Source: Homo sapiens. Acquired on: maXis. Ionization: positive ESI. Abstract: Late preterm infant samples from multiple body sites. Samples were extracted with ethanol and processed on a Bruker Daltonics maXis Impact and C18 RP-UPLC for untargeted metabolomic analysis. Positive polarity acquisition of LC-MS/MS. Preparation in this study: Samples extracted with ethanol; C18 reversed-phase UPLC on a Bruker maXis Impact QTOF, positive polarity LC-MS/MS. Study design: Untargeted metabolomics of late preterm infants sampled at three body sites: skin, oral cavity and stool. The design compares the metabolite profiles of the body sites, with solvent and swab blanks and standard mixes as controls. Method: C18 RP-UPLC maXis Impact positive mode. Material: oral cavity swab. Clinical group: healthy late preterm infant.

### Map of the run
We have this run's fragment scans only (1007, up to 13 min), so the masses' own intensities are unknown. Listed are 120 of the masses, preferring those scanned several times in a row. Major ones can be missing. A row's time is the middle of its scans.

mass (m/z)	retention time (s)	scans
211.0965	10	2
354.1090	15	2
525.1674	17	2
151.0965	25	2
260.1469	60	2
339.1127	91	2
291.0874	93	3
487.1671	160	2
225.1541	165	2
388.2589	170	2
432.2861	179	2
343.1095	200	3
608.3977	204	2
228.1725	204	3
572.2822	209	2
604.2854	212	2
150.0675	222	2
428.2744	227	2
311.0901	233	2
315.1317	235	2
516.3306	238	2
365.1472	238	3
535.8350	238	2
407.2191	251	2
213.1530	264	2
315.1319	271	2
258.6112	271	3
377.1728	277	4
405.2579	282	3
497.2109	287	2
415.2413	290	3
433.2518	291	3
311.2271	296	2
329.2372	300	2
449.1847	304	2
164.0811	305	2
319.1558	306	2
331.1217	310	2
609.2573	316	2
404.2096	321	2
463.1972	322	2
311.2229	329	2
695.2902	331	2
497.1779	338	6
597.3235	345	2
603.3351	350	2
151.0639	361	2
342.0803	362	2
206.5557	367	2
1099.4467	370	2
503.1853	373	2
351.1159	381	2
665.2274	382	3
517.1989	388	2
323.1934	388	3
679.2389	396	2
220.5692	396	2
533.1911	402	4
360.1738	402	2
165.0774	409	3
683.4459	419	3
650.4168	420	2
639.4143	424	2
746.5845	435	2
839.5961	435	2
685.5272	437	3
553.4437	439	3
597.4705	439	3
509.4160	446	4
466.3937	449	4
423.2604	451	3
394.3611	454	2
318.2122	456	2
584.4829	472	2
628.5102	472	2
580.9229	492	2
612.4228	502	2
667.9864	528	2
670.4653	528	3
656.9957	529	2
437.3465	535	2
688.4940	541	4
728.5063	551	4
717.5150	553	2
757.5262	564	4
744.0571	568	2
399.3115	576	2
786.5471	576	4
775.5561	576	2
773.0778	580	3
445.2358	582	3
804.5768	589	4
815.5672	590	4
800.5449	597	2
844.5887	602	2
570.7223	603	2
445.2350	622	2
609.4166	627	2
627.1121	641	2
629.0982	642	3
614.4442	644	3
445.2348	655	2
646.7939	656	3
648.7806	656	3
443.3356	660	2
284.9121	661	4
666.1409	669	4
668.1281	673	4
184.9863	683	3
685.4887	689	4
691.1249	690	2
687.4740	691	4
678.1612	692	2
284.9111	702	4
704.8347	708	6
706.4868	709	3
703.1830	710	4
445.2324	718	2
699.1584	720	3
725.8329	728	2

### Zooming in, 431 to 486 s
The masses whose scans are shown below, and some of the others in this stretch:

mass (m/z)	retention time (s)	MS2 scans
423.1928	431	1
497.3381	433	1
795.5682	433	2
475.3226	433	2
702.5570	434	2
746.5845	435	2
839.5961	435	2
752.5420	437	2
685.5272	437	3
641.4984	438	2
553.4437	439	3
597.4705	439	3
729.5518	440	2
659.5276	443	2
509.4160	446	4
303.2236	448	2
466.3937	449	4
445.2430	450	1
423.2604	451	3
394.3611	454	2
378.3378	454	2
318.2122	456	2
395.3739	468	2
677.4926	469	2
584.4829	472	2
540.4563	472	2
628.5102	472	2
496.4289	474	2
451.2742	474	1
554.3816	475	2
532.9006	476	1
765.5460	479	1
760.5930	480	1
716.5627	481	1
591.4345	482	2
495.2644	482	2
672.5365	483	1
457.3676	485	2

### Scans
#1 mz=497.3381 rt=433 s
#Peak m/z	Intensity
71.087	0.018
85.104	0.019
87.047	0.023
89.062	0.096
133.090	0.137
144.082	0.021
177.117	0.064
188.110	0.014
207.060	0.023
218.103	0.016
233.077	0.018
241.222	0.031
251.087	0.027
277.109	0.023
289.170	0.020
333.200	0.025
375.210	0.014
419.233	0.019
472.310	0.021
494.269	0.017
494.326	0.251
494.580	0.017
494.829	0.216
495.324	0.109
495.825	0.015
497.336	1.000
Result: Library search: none. Formula: undetermined. Fragments with one fitting formula: 89.062 C4H9O2+, 71.087 C5H11+. Possible markers: 89.062 (polyethylene glycol unit).

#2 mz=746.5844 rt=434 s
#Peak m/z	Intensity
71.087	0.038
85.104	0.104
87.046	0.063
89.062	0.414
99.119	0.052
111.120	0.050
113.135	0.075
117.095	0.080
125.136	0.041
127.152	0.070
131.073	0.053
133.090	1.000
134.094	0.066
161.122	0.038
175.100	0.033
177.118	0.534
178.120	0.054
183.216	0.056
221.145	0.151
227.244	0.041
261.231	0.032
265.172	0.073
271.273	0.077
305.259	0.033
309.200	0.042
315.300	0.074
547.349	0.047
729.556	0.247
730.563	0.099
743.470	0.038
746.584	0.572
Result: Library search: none. Formula: undetermined. Losses from the precursor: NH3 to 729.556. Fragments with one fitting formula: 87.046 C4H7O2+.

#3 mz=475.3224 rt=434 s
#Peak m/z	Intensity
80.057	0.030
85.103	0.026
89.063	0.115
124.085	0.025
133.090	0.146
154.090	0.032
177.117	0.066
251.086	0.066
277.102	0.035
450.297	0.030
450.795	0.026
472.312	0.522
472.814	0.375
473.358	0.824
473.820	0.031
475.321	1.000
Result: Ion formula probably C27H43N2O5+. The call may need more than this one scan. Much of the strong signal is not assigned to this ion.

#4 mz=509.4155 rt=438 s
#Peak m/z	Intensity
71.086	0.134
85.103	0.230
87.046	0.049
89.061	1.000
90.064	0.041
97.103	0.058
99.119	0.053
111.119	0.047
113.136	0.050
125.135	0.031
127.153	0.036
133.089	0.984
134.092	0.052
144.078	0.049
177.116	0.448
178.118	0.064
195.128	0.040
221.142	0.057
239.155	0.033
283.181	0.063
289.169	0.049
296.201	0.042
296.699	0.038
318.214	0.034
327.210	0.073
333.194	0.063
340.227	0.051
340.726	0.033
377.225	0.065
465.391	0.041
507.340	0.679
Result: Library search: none. Formula: undetermined. Fragments with one fitting formula: 99.119 C7H15+, 97.103 C7H13+, 89.061 C4H9O2+, 85.103 C6H13+, 71.086 C5H11+. Possible markers: 89.061 (polyethylene glycol unit).

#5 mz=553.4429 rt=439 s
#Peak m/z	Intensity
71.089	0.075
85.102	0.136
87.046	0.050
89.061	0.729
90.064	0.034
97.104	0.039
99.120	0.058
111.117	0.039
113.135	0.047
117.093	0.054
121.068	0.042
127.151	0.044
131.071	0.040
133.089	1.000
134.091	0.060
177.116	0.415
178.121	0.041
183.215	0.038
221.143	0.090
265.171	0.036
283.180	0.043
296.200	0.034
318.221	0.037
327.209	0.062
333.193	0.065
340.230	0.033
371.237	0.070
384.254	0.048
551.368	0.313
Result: Ion formula probably C28H61N2O8+. This ion alone may not settle the call.
Peaks: m/z 85.102 C6H13+; m/z 113.135 C8H17+; m/z 117.093 C6H13O2+; m/z 131.071 C6H11O3+; m/z 371.237 C15H35N2O8+ loss of C13H26

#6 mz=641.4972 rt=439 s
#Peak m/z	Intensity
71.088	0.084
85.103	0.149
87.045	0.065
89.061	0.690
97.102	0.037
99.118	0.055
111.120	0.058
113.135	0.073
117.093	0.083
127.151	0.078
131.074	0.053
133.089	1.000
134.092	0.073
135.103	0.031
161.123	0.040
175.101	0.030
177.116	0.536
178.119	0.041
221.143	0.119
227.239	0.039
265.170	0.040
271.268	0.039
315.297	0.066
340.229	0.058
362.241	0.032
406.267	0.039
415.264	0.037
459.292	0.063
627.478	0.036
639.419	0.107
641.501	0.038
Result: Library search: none. Formula: undetermined. Fragments with one fitting formula: 99.118 C7H15+, 89.061 C4H9O2+, 87.045 C4H7O2+, 85.103 C6H13+. Possible markers: 89.061 (polyethylene glycol unit).

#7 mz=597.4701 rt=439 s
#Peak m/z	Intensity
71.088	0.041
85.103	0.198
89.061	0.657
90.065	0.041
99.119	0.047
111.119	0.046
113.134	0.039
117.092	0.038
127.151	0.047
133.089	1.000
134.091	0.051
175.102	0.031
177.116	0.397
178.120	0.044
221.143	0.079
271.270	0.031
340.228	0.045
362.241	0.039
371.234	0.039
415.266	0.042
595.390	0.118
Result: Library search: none. Formula: undetermined. Fragments with one fitting formula: 89.061 C4H9O2+, 85.103 C6H13+. Possible markers: 89.061 (polyethylene glycol unit).

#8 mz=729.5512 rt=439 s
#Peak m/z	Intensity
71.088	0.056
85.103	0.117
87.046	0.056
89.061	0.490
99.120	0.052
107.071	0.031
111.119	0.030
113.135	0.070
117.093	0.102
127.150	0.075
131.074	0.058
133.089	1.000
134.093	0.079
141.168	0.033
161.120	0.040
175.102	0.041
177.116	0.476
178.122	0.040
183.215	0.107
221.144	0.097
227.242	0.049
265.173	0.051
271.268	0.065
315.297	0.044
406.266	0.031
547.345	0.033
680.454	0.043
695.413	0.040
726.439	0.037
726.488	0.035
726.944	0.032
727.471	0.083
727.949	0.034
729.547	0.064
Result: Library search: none. Formula: undetermined. Fragments with one fitting formula: 117.093 C6H13O2+, 113.135 C8H17+, 89.061 C4H9O2+, 87.046 C4H7O2+, 85.103 C6H13+, 71.088 C5H11+. Possible markers: 89.061 (polyethylene glycol unit).

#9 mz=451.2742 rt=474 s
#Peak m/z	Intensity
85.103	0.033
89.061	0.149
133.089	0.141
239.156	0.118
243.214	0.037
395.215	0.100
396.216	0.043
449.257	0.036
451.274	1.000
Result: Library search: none. Formula: undetermined. Losses from the precursor: C4H8 to 395.215. Fragments with one fitting formula: 89.061 C4H9O2+, 85.103 C6H13+. Possible markers: 89.061 (polyethylene glycol unit).

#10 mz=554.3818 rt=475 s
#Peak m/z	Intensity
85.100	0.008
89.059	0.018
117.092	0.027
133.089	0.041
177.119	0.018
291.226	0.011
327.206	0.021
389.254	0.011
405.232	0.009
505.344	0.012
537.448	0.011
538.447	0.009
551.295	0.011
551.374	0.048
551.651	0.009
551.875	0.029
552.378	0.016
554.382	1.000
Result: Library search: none. Formula: undetermined. Fragments with one fitting formula: 89.059 C4H9O2+, 85.100 C6H13+. Possible markers: 89.059 (polyethylene glycol unit).

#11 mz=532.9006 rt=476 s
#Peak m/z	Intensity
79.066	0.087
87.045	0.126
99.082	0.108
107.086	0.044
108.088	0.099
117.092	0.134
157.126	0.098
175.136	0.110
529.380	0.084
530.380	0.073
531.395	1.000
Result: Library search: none. Formula: undetermined. Fragments with one fitting formula: 99.082 C6H11O+, 87.045 C4H7O2+.

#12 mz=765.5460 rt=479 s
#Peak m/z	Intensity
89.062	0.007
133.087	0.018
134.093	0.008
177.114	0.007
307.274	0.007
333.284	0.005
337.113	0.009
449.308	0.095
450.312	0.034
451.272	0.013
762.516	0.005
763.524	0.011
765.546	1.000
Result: Ion formula probably C42H79NaO8P+. This ion alone may not settle the call.

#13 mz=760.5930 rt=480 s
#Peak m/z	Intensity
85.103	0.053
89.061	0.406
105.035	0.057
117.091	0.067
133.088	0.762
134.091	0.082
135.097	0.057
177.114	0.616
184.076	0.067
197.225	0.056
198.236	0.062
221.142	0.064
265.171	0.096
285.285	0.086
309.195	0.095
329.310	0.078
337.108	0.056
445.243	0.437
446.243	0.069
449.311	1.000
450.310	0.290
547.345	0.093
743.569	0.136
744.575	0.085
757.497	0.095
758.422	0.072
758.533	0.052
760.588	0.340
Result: Ion formula probably C42H83NO8P+. A better scan would help confirm this.

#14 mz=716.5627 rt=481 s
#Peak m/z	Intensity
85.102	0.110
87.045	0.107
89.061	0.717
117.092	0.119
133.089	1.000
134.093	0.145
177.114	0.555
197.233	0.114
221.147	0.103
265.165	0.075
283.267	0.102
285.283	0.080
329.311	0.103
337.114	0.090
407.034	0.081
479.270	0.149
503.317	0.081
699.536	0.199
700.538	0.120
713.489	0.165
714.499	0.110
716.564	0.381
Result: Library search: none. Formula: undetermined. Losses from the precursor: NH3 to 699.536. Fragments with one fitting formula: 89.061 C4H9O2+, 87.045 C4H7O2+, 85.102 C6H13+. Possible markers: 89.061 (polyethylene glycol unit).

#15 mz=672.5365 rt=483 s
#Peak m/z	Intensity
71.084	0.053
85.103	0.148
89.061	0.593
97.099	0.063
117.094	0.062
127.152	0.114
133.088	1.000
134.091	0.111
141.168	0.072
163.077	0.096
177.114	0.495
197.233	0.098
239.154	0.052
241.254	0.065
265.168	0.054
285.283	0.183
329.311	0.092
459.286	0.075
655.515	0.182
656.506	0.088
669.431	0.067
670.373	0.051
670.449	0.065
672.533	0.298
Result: Ion formula probably C38H74NO8+. A better scan would help confirm this.
Peaks: m/z 71.084 C5H11+; m/z 85.103 C6H13+; m/z 163.077 C10H11O2+; m/z 241.254 C16H33O+; m/z 285.283 C18H37O2+; m/z 655.515 C38H71O8+ loss of NH3; m/z 656.506 C37H70NO8+ loss of CH4

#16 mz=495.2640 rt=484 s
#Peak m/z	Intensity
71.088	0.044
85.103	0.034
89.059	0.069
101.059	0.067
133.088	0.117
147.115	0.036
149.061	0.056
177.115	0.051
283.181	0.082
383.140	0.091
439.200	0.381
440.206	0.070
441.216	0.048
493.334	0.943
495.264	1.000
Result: Ion formula probably C30H40O4P+. A better scan would help confirm this.

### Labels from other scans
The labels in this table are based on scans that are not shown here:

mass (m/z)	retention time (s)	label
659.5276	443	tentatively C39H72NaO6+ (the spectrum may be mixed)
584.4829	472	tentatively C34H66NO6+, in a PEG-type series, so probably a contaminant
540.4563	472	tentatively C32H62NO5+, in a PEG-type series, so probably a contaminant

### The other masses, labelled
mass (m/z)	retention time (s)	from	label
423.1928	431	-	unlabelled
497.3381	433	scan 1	unlabelled
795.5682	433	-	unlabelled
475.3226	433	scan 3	tentatively C27H43N2O5+ (the spectrum may be mixed)
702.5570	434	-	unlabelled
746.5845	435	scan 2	unlabelled
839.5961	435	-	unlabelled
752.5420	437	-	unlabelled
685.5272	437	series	probably an ethoxylated polymer, in a series 44.026 Da apart in neutral mass
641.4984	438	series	probably an ethoxylated polymer, in a series 44.026 Da apart in neutral mass
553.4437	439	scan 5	tentatively C28H61N2O8+
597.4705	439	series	probably an ethoxylated polymer, in a series 44.026 Da apart in neutral mass
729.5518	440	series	probably an ethoxylated polymer, in a series 44.026 Da apart in neutral mass
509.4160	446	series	probably an ethoxylated polymer, in a series 44.026 Da apart in neutral mass
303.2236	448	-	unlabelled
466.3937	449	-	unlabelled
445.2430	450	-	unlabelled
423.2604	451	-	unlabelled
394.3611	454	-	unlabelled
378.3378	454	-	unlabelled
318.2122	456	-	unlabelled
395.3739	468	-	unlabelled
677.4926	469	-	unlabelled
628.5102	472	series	probably an ethoxylated polymer, in a series 44.026 Da apart in neutral mass
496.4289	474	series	probably an ethoxylated polymer, in a series 44.026 Da apart in neutral mass
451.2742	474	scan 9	unlabelled
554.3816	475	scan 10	unlabelled
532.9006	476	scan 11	unlabelled
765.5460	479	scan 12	tentatively C42H79NaO8P+
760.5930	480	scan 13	tentatively C42H83NO8P+, in a PEG-type series, so probably a contaminant
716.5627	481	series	probably an ethoxylated polymer, in a series 44.026 Da apart in neutral mass
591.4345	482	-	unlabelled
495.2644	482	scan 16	tentatively C30H40O4P+
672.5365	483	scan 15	tentatively C38H74NO8+, in a PEG-type series, so probably a contaminant
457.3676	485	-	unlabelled